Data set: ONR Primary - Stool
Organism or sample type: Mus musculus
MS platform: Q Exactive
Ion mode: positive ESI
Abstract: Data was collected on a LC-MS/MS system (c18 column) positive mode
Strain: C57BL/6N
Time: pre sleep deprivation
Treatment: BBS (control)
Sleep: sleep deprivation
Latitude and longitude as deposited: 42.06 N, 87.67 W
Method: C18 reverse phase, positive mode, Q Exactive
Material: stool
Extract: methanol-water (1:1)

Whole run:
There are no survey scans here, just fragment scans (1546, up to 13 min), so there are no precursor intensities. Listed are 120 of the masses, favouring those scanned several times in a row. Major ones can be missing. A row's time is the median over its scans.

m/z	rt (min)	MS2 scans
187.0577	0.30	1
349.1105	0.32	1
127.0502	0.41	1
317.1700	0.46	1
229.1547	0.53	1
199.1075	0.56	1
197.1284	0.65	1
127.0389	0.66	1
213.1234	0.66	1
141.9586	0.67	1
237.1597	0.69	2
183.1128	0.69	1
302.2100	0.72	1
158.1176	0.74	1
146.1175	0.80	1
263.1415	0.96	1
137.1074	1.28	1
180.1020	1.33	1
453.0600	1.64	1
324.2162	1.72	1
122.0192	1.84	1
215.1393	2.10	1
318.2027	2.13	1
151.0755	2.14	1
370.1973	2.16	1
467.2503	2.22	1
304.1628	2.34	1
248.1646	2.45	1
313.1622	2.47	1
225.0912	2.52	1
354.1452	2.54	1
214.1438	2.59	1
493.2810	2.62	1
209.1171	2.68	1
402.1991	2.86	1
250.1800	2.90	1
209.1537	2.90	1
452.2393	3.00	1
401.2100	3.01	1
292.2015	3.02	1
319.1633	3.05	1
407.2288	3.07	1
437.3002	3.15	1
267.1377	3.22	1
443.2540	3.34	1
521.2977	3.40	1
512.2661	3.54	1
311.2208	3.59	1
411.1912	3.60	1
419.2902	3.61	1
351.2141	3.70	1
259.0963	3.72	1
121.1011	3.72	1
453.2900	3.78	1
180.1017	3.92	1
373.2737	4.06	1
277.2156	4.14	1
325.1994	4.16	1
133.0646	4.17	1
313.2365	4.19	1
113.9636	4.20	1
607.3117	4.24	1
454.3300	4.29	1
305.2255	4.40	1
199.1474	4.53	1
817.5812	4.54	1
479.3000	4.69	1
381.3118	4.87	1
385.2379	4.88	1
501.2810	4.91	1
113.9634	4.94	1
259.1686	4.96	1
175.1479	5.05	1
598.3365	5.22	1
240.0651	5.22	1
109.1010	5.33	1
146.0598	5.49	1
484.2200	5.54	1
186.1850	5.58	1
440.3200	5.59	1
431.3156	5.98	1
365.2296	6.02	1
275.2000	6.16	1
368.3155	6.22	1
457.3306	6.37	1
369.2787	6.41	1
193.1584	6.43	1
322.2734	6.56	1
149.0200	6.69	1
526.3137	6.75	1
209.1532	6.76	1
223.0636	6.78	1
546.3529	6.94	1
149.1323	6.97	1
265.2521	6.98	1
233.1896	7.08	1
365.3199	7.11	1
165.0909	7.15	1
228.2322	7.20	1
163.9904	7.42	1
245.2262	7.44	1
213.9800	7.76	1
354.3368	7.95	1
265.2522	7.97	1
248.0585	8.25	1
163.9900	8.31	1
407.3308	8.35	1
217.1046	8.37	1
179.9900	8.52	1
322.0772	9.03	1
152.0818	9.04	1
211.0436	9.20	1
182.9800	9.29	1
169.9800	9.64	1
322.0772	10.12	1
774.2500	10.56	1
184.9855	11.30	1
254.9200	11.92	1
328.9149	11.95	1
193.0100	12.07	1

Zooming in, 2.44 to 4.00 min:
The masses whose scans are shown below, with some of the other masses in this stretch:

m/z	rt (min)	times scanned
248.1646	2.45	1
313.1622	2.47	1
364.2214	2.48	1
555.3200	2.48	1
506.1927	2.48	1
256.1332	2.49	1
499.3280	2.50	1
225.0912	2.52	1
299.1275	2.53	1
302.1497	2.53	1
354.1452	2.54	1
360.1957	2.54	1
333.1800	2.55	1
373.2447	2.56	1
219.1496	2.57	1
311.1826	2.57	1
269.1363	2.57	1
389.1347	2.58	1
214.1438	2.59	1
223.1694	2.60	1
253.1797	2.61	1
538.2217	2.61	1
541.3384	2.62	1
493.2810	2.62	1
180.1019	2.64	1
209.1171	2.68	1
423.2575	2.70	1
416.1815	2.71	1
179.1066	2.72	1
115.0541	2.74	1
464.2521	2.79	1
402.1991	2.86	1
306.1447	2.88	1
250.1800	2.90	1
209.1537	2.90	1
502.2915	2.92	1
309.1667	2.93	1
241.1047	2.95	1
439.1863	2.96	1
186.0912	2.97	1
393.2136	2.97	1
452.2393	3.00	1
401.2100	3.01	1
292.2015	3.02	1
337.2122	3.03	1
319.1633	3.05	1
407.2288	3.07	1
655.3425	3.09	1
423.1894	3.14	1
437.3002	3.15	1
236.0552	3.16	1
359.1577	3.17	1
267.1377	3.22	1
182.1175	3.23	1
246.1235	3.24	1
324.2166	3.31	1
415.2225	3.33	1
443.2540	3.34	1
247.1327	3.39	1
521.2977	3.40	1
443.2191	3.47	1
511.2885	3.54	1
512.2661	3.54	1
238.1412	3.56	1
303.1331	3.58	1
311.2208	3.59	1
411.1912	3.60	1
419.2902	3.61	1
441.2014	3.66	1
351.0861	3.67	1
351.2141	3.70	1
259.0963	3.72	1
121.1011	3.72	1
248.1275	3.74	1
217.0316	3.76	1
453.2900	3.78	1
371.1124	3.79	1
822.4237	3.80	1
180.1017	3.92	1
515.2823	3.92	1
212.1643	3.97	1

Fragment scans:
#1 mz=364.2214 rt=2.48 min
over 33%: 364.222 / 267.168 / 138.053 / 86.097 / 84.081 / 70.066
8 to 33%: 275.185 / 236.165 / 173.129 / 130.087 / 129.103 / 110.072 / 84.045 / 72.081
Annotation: Likely formula C17H31N3O4 ([M+Na]+, ion C17H31N3NaO4+). Confidence 0.93.
Candidates for C17H31N3O4 [M+Na]+, with the chance of each: Ile-Leu-Pro, CCC(C)C(N)C(=O)NC(CC(C)C)C(=O)N1CCCC1C(=O)O: 6%; Ile-Ile-Pro, CCC(C)C(N)C(=O)NC(C(=O)N1CCCC1C(=O)O)C(C)CC: 5%; other: 89%
Annotated peaks: 70.066 = C4H8N+; 72.081 = C4H10N+; 84.045 = C4H6NO+; 84.081 = C5H10N+; 86.097 = C5H12N+; 110.072 = C5H8N3+; 129.103 = C6H13N2O+; 130.087 = C6H12NO2+; 138.053 = C5H9NNaO2+; 236.165 = C14H22NO2+ (C3H9N2NaO2 lost); 267.168 = C12H24N2NaO3+ (C5H7NO lost); 364.222 = C17H31N3NaO4+ precursor

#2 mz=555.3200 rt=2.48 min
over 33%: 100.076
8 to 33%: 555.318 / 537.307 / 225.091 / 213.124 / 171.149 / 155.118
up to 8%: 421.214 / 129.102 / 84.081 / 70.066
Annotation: Tentative composition C30H43N4O6+. This scan alone may not settle the call. Confidence 0.64.
Annotated peaks: 70.066 = C4H8N+; 84.081 = C5H10N+; 100.076 = C5H10NO+; 129.102 = C6H13N2O+; 155.118 = C8H15N2O+; 171.149 = C9H19N2O+; 213.124 = C10H17N2O3+; 225.091 = C15H13O2+; 421.214 = C25H29N2O4+ (C5H14N2O2 lost); 537.307 = C30H41N4O5+ (H2O lost); 555.318 = C30H43N4O6+ precursor

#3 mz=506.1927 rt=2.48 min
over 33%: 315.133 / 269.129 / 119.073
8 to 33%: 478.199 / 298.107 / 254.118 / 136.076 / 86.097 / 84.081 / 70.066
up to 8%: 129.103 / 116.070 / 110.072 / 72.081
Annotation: Likely formula C27H27N3O7 ([M+H]+, ion C27H28N3O7+). Confidence 0.87.
Annotated peaks: 70.066 = C4H8N+; 72.081 = C4H10N+; 84.081 = C5H10N+; 86.097 = C5H12N+; 110.072 = C5H8N3+; 116.070 = C5H10NO2+; 119.073 = C8H9N+•; 129.103 = C6H13N2O+; 136.076 = C8H10NO+; 254.118 = C16H16NO2+; 269.129 = C16H17N2O2+; 298.107 = C17H16NO4+; 315.133 = C17H19N2O4+ (C10H9NO3 lost); 478.199 = C26H28N3O6+ (CO lost)

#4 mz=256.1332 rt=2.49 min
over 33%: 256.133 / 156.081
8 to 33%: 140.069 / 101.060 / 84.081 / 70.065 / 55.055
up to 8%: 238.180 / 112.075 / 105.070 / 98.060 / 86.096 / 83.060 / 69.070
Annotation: Likely formula C16H18NO2 ([M]+, ion C16H18NO2+). Confidence 0.88.
Candidates for C16H18NO2 [M]+, with the chance of each: O=C(O)CCCC[n+]1ccc(-c2ccccc2)cc1 (in silico): 18%; O=C(O)CCCC[n+]1cccc(-c2ccccc2)c1 (in silico): 3%; other: 79%
Annotated peaks: 55.055 = C4H7+; 69.070 = C5H9+ (C11H9NO2 lost); 70.065 = C4H8N+ (C12H10O2 lost); 84.081 = C5H10N+ (C11H8O2 lost); 86.096 = C5H12N+ (C11H6O2 lost); 98.060 = C5H8NO+ (C11H10O lost); 101.060 = C5H9O2+ (C11H9N lost); 105.070 = C8H9+ (C8H9NO2 lost); 112.075 = C6H10NO+ (C10H8O lost); 156.081 = C11H10N+ (C5H8O2 lost); 256.133 = C16H18NO2+ precursor

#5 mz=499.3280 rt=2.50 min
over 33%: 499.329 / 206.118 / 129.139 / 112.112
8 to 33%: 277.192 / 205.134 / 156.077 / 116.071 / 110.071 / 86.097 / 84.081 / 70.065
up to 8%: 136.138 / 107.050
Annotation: [M+H]+ of C28H42N4O4; a weak lead is O=C(CCc1ccccc1O)NCCCNCCCCNCCCNC(=O)CCc1ccccc1O or something close to it. Confidence 0.51.
Candidates for C28H42N4O4 [M+H]+, with the chance of each: O=C(CCc1ccccc1O)NCCCNCCCCNCCCNC(=O)CCc1ccccc1O: 17%; NCCCNCCCCN(CCCNC(=O)CCc1ccc(O)cc1)C(=O)CCc1ccc(O)cc1 (in silico): 7%; O=C(CCc1ccc(O)cc1)NCCCNCCCCNCCCNC(=O)CCc1ccc(O)cc1: 4%; other: 72%
Annotated peaks: 70.065 = C4H8N+; 84.081 = C5H10N+; 86.097 = C5H12N+; 107.050 = C7H7O+; 110.071 = C5H8N3+; 112.112 = C7H14N+; 116.071 = C5H10NO2+; 129.139 = C7H17N2+; 156.077 = C6H10N3O2+; 205.134 = C12H17N2O+; 206.118 = C12H16NO2+; 277.192 = C16H25N2O2+; 499.329 = C28H43N4O4+ precursor

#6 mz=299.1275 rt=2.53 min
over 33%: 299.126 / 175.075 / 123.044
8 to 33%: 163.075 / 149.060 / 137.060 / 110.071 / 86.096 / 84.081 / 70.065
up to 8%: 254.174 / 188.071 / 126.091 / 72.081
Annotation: Small ions: 137.060 C8H9O2+, 123.044 C7H7O2+, 110.071 C5H8N3+, 86.096 C5H12N+, 84.081 C5H10N+, 72.081 C4H10N+, 70.065 C4H8N+. Possible markers: 86.096 (leucine or isoleucine immonium), 84.081 (lysine or pipecolate immonium).

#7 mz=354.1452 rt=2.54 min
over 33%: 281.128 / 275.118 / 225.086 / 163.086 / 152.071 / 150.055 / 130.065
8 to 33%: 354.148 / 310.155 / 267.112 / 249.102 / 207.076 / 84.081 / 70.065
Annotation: Likely formula C19H19N3O4 ([M+H]+, ion C19H20N3O4+). Confidence 0.86.
Candidates for C19H19N3O4 [M+H]+, with the chance of each: Cc1ncc(CO)c(C2NC(C(=O)O)Cc3c2[nH]c2ccccc32)c1O: 46%; Cc1ncc(CO)c(C=NC(Cc2c[nH]c3ccccc23)C(=O)O)c1O: 9%; O=C(O)C1=CC(=CC=NC(Cc2c[nH]c3ccccc23)C(=O)O)CCN1: 3%; other: 42%
Annotated peaks: 70.065 = C4H8N+; 84.081 = C5H10N+; 130.065 = C9H8N+; 150.055 = C8H8NO2+; 152.071 = C8H10NO2+; 163.086 = C9H11N2O+ (C10H9NO3 lost); 207.076 = C10H11N2O3+ (C9H9NO lost); 225.086 = C10H13N2O4+ (C9H7N lost); 249.102 = C16H13N2O+ (C3H7NO3 lost); 267.112 = C16H15N2O2+ (C3H5NO2 lost); 275.118 = C18H15N2O+ (CH5NO3 lost); 281.128 = C17H17N2O2+ (C2H3NO2 lost); 310.155 = C18H20N3O2+ (CO2 lost); 354.148 = C19H20N3O4+ precursor

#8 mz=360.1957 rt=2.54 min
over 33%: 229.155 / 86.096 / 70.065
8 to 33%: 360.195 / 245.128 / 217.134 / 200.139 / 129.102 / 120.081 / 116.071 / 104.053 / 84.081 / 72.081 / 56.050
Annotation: Likely formula C16H29N3O4S ([M+H]+, ion C16H30N3O4S+). Confidence 0.85.
Candidates for C16H29N3O4S [M+H]+, with the chance of each: Met-Pro-Leu, CSCCC(N)C(=O)N1CCCC1C(=O)NC(CC(C)C)C(=O)O: 20%; Met-Pro-Ile, CCC(C)C(NC(=O)C1CCCN1C(=O)C(N)CCSC)C(=O)O: 17%; other: 63%
Annotated peaks: 56.050 = C3H6N+; 70.065 = C4H8N+; 72.081 = C4H10N+; 84.081 = C5H10N+; 86.096 = C5H12N+; 104.053 = C4H10NS+; 116.071 = C5H10NO2+; 120.081 = C8H10N+; 129.102 = C6H13N2O+; 200.139 = C9H18N3O2+ (C7H12O2S lost); 217.134 = C13H17N2O+; 229.155 = C11H21N2O3+ (C5H9NOS lost); 245.128 = C14H17N2O2+; 360.195 = C16H30N3O4S+ precursor

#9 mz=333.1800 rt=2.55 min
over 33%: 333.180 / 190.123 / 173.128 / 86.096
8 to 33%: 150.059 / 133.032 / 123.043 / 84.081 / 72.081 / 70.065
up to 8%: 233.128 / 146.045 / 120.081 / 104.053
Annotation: Likely formula C18H24N2O4 ([M+H]+, ion C18H25N2O4+). Confidence 0.91. Likely class: Carboxylic acids and derivatives.
Annotated peaks: 70.065 = C4H8N+; 72.081 = C4H10N+; 84.081 = C5H10N+; 86.096 = C5H12N+; 120.081 = C8H10N+; 123.043 = C7H7O2+; 146.045 = C5H8NO4+ (C13H17N lost); 173.128 = C8H17N2O2+ (C10H8O2 lost); 190.123 = C12H16NO+ (C6H9NO3 lost); 233.128 = C13H17N2O2+ (C5H8O2 lost); 333.180 = C18H25N2O4+ precursor

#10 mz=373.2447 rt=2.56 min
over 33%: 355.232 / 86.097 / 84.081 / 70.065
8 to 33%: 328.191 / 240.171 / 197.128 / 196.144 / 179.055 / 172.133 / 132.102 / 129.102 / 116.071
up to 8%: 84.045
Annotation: [M+H]+ of C17H32N4O5; a weak lead is Gln-Leu-Ile, CCC(C)C(NC(=O)C(CC(C)C)NC(=O)C(N)CCC(N)=O)C(=O)O or something close to it. Confidence 0.52.
Annotated peaks: 70.065 = C4H8N+; 84.045 = C4H6NO+; 84.081 = C5H10N+; 86.097 = C5H12N+; 116.071 = C5H10NO2+; 129.102 = C6H13N2O+; 132.102 = C6H14NO2+; 172.133 = C9H18NO2+; 179.055 = C7H7N4O2+; 196.144 = C10H18N3O+ (C7H15NO4 lost); 197.128 = C10H17N2O2+ (C7H16N2O3 lost); 240.171 = C12H22N3O2+ (C5H11NO3 lost); 355.232 = C17H31N4O4+ (H2O lost)

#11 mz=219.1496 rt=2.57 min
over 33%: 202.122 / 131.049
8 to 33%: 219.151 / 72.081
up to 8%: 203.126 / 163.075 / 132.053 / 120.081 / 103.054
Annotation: [M+H]+ of C13H18N2O; best candidate, uncertain: Cinnamoyl putrescin, NCCCCNC(=O)C=Cc1ccccc1. Confidence 0.67.
Candidates for C13H18N2O [M+H]+, with the chance of each: Cinnamoyl putrescin, NCCCCNC(=O)C=Cc1ccccc1: 67%; other: 33%
Annotated peaks: 72.081 = C4H10N+ (C9H9NO lost); 103.054 = C8H7+ (C5H12N2O lost); 120.081 = C8H10N+ (C5H9NO lost); 131.049 = C9H7O+ (C4H12N2 lost); 202.122 = C13H16NO+ (NH3 lost); 219.151 = C13H19N2O+ precursor

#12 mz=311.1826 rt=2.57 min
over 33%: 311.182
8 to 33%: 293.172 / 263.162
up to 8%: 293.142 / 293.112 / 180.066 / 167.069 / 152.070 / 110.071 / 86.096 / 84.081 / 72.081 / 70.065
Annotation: Neutral losses: H2O to 293.172. Formula candidates: C13H23N6O3+, score 0.77. The first would be C13H22N6O3 as [M+H]+. If C13H23N6O3+: peaks explained: 293.172 C13H21N6O2+, 263.162 C12H19N6O+, 180.066 C9H10NO3+, 152.070 C8H10NO2+, 110.071 C5H8N3+, 86.096 C5H12N+, 84.081 C5H10N+, 72.081 C4H10N+, 70.065 C4H8N+.

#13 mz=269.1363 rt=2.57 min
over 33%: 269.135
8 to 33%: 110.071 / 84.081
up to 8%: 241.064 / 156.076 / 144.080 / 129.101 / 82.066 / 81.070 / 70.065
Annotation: Small ions: 110.071 C5H8N3+, 84.081 C5H10N+, 81.070 C6H9+, 70.065 C4H8N+. Possible markers: 110.071 (histidine immonium), 84.081 (lysine or pipecolate immonium), 70.065 (proline immonium).

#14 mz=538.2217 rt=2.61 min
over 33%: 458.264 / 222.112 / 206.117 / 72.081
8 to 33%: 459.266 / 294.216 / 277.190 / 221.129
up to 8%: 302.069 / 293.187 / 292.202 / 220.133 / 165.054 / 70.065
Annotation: Likely formula C25H35N3O8S ([M+H]+, ion C25H36N3O8S+). Confidence 0.94.
Annotated peaks: 70.065 = C4H8N+; 72.081 = C4H10N+; 165.054 = C9H9O3+; 206.117 = C12H16NO2+; 220.133 = C13H18NO2+; 221.129 = C12H17N2O2+; 222.112 = C12H16NO3+; 277.190 = C16H25N2O2+; 292.202 = C16H26N3O2+; 293.187 = C16H25N2O3+; 294.216 = C16H28N3O2+; 302.069 = C12H16NO6S+; 458.264 = C25H36N3O5+ (SO3 lost)

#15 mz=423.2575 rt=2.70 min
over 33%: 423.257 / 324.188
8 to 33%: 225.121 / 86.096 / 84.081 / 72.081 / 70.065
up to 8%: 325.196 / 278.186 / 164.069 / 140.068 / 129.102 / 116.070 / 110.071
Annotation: Likely formula C19H36N4O5 ([M+Na]+, ion C19H36N4NaO5+). Confidence 0.94.
Annotated peaks: 70.065 = C4H8N+; 72.081 = C4H10N+; 84.081 = C5H10N+; 86.096 = C5H12N+; 110.071 = C5H8N3+; 116.070 = C5H10NO2+; 129.102 = C6H13N2O+; 140.068 = C5H11NNaO2+; 164.069 = C7H11NNaO2+; 225.121 = C9H18N2NaO3+ (C10H18N2O2 lost); 278.186 = C15H24N3O2+; 324.188 = C14H27N3NaO4+ (C5H9NO lost); 423.257 = C19H36N4NaO5+ precursor

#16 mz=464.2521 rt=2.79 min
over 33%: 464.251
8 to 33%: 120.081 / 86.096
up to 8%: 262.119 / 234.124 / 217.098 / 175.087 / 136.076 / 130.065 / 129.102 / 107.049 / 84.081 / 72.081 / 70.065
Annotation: Likely formula C25H35N3O4 ([M+Na]+, ion C25H35N3NaO4+). Confidence 0.91. Likely class: Phenols. Another ion of the same compound would help confirm this.
Annotated peaks: 70.065 = C4H8N+; 72.081 = C4H10N+; 84.081 = C5H10N+; 86.096 = C5H12N+; 107.049 = C7H7O+; 120.081 = C8H10N+; 129.102 = C6H13N2O+; 130.065 = C9H8N+; 136.076 = C8H10NO+; 175.087 = C10H11N2O+; 217.098 = C12H13N2O2+; 234.124 = C12H16N3O2+; 262.119 = C13H16N3O3+; 464.251 = C25H35N3NaO4+ precursor

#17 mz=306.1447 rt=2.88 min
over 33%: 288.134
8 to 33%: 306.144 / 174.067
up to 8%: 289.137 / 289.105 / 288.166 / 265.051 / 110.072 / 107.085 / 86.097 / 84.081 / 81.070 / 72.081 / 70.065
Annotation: Likely formula C15H19N3O4 ([M+H]+, ion C15H20N3O4+). Confidence 0.72.
Candidates for C15H19N3O4 [M+H]+, with the chance of each: Abunidazole, Cn1c([N+](=O)[O-])cnc1C(O)c1cc(C(C)(C)C)ccc1O: 31%; other: 69%
Annotated peaks: 70.065 = C4H8N+; 72.081 = C4H10N+; 81.070 = C6H9+; 84.081 = C5H10N+; 86.097 = C5H12N+; 107.085 = C8H11+ (C7H9N3O4 lost); 110.072 = C5H8N3+ (C10H12O4 lost); 174.067 = C9H8N3O+ (C6H12O3 lost); 288.134 = C15H18N3O3+ (H2O lost); 306.144 = C15H20N3O4+ precursor

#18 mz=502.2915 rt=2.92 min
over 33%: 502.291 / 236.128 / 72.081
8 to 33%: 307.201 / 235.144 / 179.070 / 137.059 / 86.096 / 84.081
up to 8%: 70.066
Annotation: Likely formula C27H39N3O6 ([M+H]+, ion C27H40N3O6+). Confidence 0.95.
Candidates for C27H39N3O6 [M+H]+, with the chance of each: COc1cc(CCC(=O)NCCCCNCCCNC(=O)CCc2ccc(O)c(OC)c2)ccc1O (in silico): 16%; COc1ccc(CCC(=O)NCCCCNCCCNC(=O)CCc2ccc(OC)c(O)c2)cc1O (in silico): 3%; other: 81%
Annotated peaks: 70.066 = C4H8N+; 72.081 = C4H10N+; 84.081 = C5H10N+; 86.096 = C5H12N+; 137.059 = C8H9O2+; 179.070 = C10H11O3+; 235.144 = C13H19N2O2+; 236.128 = C13H18NO3+; 307.201 = C17H27N2O3+ (C10H13NO3 lost); 502.291 = C27H40N3O6+ precursor

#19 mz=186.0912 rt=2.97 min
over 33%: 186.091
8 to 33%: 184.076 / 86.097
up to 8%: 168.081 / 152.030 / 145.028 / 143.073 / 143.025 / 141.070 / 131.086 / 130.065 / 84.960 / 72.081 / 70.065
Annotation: Formula C12H11NO ([M+H]+), rings plus double bonds: 8. No structure assigned.
Annotated peaks: 70.065 = C4H8N+ (C8H4O lost); 130.065 = C9H8N+ (C3H4O lost); 131.086 = C10H11+ (C2HNO lost); 141.070 = C11H9+ (CH3NO lost); 143.073 = C10H9N+•; 168.081 = C12H10N+ (H2O lost); 186.091 = C12H12NO+ precursor

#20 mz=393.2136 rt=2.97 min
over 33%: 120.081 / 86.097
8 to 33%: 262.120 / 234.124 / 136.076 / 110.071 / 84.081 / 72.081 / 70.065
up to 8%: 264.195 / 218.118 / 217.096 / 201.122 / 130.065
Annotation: Likely formula C19H28N4O5 ([M+H]+, ion C19H29N4O5+). Confidence 0.93.
Annotated peaks: 70.065 = C4H8N+; 72.081 = C4H10N+; 84.081 = C5H10N+; 86.097 = C5H12N+; 110.071 = C5H8N3+; 120.081 = C8H10N+; 130.065 = C9H8N+; 136.076 = C8H10NO+; 201.122 = C9H17N2O3+ (C10H12N2O2 lost); 218.118 = C13H16NO2+ (C6H13N3O3 lost); 234.124 = C12H16N3O2+ (C7H13NO3 lost); 262.120 = C15H18O4+•

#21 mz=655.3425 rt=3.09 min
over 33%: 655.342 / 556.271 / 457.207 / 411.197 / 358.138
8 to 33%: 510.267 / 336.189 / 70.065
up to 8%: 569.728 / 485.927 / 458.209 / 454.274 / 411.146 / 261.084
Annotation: Likely formula C31H48N6O8 ([M+Na]+, ion C31H48N6NaO8+). Confidence 0.94.
Annotated peaks: 70.065 = C4H8N+; 336.189 = C15H27N3NaO4+; 358.138 = C16H21N3NaO5+; 510.267 = C25H37N5NaO5+ (C6H11NO3 lost); 655.342 = C31H48N6NaO8+ precursor

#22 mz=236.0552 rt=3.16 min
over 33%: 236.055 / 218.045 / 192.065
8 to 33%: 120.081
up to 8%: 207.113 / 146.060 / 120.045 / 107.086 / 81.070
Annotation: Likely formula C11H9NO5 ([M+H]+, ion C11H10NO5+). Confidence 0.83.
Annotated peaks: 120.045 = C7H6NO+ (C4H4O4 lost); 120.081 = C8H10N+ (C3O5 lost); 146.060 = C9H8NO+ (C2H2O4 lost); 192.065 = C10H10NO3+ (CO2 lost); 218.045 = C11H8NO4+ (H2O lost); 236.055 = C11H10NO5+ precursor

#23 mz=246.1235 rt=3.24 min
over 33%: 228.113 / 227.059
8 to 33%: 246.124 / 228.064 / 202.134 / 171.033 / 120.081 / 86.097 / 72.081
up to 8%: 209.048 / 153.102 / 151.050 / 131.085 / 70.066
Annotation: Tentative composition C13H16N3O2+. Confidence 0.55.
Annotated peaks: 70.066 = C4H8N+ (C9H8N2O2 lost); 72.081 = C4H10N+ (C9H6N2O2 lost); 86.097 = C5H12N+ (C8H4N2O2 lost); 120.081 = C8H10N+ (C5H6N2O2 lost); 131.085 = C10H11+ (C3H5N3O2 lost); 151.050 = C7H7N2O2+ (C6H9N lost); 153.102 = C8H13N2O+ (C5H3NO lost); 202.134 = C12H16N3+ (CO2 lost); 228.113 = C13H14N3O+ (H2O lost); 246.124 = C13H16N3O2+ precursor

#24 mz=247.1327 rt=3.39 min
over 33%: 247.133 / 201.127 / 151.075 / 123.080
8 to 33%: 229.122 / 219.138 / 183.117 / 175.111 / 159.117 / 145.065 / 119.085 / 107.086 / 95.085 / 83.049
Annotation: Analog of 1,2-Dihydro-alpha-santonin (CC1=C2C3OC(=O)C(C)C3CCC2(C)CCC1=O); mass difference -2.0157, -H2. Likely C15H18O3, observed as [M+H]+. The link is tentative.
Annotated peaks: 83.049 = C5H7O+ (C10H12O2 lost); 95.085 = C7H11+ (C8H8O3 lost); 107.086 = C8H11+ (C7H8O3 lost); 119.085 = C9H11+ (C6H8O3 lost); 123.080 = C8H11O+ (C7H8O2 lost); 145.065 = C10H9O+ (C5H10O2 lost); 151.075 = C9H11O2+ (C6H8O lost); 159.117 = C12H15+ (C3H4O3 lost); 175.111 = C12H15O+ (C3H4O2 lost); 183.117 = C14H15+ (CH2O2 + H2O lost); 201.127 = C14H17O+ (CH2O2 lost); 219.138 = C14H19O2+ (CO lost); 229.122 = C15H17O2+ (H2O lost); 247.133 = C15H19O3+ precursor

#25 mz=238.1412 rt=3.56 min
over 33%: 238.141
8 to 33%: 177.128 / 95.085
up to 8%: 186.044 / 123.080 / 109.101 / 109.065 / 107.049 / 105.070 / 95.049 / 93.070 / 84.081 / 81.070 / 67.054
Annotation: Tentative composition C11H21NNaO3+. Another ion of the same compound would help confirm this. Confidence 0.86.
Annotated peaks: 67.054 = C5H7+ (C6H14NNaO3 lost); 81.070 = C6H9+ (C5H12NNaO3 lost); 84.081 = C5H10N+ (C6H11NaO3 lost); 93.070 = C7H9+; 95.049 = C6H7O+; 95.085 = C7H11+ (C4H10NNaO3 lost); 105.070 = C8H9+; 107.049 = C7H7O+; 109.065 = C7H9O+; 109.101 = C8H13+ (C3H8NNaO3 lost); 123.080 = C8H11O+; 238.141 = C11H21NNaO3+ precursor

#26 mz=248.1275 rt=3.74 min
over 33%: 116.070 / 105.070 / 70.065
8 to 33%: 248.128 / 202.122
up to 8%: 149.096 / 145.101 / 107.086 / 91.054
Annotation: C14H17NO3, [M+H]+, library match (level 2). SMILES O=C(O)C1CCCN1C(=O)CCc1ccccc1.
Annotated peaks: 70.065 = C4H8N+ pyrrolinium (proline/pyrrolidine immonium); 91.054 = C7H7+ benzyl/tropylium; 105.070 = C8H9+ (piece *CCc1ccccc1); 116.070 = C5H10NO2+ (piece *N1CCCC1C(=O)O); 202.122 = C13H16NO+ (CH2O2 lost); 248.128 = C14H18NO3+ precursor

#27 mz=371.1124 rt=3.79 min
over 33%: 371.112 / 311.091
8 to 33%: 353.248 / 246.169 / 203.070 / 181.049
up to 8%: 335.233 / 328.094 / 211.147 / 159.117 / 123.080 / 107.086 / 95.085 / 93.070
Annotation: Tentative composition C20H19O7+. Confidence 0.79.
Annotated peaks: 93.070 = C7H9+; 95.085 = C7H11+; 107.086 = C8H11+; 123.080 = C8H11O+; 159.117 = C12H15+; 181.049 = C9H9O4+ (C11H10O3 lost); 203.070 = C12H11O3+ (C8H8O4 lost); 311.091 = C18H15O5+ (C2H4O2 lost); 371.112 = C20H19O7+ precursor

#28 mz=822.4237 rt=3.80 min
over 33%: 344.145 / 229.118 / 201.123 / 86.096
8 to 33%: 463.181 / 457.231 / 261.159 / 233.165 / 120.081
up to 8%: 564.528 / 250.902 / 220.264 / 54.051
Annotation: Likely formula C38H59N7O13 ([M+H]+, ion C38H60N7O13+). Confidence 0.93. Likely class: Polypeptides.
Annotated peaks: 86.096 = C5H12N+; 120.081 = C8H10N+; 201.123 = C9H17N2O3+; 229.118 = C10H17N2O4+; 233.165 = C14H21N2O+; 261.159 = C15H21N2O2+

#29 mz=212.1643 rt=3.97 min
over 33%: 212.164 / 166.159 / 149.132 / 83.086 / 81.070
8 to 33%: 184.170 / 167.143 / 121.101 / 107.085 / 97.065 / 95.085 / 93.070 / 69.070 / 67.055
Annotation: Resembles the [M+H-H2O]+ spectrum of Dodecanedioic acid (O=C(O)CCCCCCCCCCC(=O)O, m/z 213.1485); the precursor differs by +HN -O. That gives C12H22NO2+. Likely change: O replaced by NH (such as acid to amide). The link is tentative.
Annotated peaks: 67.055 = C5H7+ (C7H15NO2 lost); 69.070 = C5H9+ (C7H13NO2 lost); 81.070 = C6H9+ (C6H13NO2 lost); 83.086 = C6H11+ (C6H11NO2 lost); 93.070 = C7H9+ (C5H13NO2 lost); 95.085 = C7H11+ (C5H11NO2 lost); 97.065 = C6H9O+ (C6H13NO lost); 107.085 = C8H11+ (C4H11NO2 lost); 121.101 = C9H13+ (C3H9NO2 lost); 149.132 = C11H17+ (CH5NO2 lost); 166.159 = C11H20N+ (CH2O2 lost); 167.143 = C11H19O+ (CH3NO lost); 212.164 = C12H22NO2+ precursor

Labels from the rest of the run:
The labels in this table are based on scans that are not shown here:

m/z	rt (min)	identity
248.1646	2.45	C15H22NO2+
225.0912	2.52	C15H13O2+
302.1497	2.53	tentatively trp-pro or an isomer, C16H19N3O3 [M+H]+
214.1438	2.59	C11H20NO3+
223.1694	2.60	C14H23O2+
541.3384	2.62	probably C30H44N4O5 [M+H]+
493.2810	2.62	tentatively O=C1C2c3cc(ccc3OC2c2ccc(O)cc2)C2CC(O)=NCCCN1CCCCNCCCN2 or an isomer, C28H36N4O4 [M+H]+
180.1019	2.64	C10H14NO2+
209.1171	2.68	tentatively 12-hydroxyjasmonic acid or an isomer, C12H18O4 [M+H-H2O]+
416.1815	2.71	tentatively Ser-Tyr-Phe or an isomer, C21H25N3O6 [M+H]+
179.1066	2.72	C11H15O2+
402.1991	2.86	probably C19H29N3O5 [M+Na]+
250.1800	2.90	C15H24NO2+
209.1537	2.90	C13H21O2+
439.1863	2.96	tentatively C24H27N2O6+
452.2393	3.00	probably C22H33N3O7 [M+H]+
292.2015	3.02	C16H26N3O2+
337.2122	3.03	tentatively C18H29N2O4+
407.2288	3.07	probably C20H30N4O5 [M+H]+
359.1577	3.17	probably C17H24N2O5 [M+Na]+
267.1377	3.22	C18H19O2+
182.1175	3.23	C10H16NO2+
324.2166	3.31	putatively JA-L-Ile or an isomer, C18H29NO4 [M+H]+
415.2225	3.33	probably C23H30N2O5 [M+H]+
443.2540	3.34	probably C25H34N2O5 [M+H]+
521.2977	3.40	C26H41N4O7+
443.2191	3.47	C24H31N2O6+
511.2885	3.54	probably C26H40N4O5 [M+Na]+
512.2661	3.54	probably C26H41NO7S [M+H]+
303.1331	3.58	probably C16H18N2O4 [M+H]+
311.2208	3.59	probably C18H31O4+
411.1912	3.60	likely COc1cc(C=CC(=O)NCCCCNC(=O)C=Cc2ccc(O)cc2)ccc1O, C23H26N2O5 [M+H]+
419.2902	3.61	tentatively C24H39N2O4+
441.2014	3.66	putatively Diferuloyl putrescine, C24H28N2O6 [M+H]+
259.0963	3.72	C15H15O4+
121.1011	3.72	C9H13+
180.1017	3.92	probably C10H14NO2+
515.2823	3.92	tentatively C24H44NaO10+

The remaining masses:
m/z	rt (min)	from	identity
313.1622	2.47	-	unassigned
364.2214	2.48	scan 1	probably C17H31N3O4 [M+Na]+
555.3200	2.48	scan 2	tentatively C30H43N4O6+
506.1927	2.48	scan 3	probably C27H27N3O7 [M+H]+
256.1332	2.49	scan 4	probably C16H18NO2 [M]+
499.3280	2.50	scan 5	tentatively O=C(CCc1ccccc1O)NCCCNCCCCNCCCNC(=O)CCc1ccccc1O or an isomer, C28H42N4O4 [M+H]+
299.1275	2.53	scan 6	unassigned
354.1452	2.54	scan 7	probably C19H19N3O4 [M+H]+
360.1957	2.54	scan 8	probably C16H29N3O4S [M+H]+
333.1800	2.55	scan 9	probably C18H24N2O4 [M+H]+
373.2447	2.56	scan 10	tentatively Gln-Leu-Ile or an isomer, C17H32N4O5 [M+H]+
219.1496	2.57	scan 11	tentatively Cinnamoyl putrescin, C13H18N2O [M+H]+
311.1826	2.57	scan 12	unassigned
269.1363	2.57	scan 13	unassigned
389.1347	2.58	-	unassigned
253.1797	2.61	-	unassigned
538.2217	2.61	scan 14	probably C25H35N3O8S [M+H]+
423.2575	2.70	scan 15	probably C19H36N4O5 [M+Na]+
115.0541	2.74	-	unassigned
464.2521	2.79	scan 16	probably C25H35N3O4 [M+Na]+
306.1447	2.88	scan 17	probably C15H19N3O4 [M+H]+
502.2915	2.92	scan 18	probably C27H39N3O6 [M+H]+
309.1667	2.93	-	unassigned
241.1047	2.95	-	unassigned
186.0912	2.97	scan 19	probably C12H11NO [M+H]+
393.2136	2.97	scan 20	probably C19H28N4O5 [M+H]+
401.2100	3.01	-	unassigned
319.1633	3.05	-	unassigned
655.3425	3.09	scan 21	probably C31H48N6O8 [M+Na]+
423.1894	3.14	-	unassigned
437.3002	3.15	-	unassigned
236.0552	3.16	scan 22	probably C11H9NO5 [M+H]+
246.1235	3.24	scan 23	tentatively C13H16N3O2+
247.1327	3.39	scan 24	probably C15H18O3 [M+H]+
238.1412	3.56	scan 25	tentatively C11H21NNaO3+
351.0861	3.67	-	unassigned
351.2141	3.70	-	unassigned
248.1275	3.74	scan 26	putatively O=C(O)C1CCCN1C(=O)CCc1ccccc1, C14H17NO3 [M+H]+
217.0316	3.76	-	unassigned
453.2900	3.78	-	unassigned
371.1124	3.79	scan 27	tentatively C20H19O7+
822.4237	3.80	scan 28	probably C38H59N7O13 [M+H]+
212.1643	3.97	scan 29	C12H22NO2+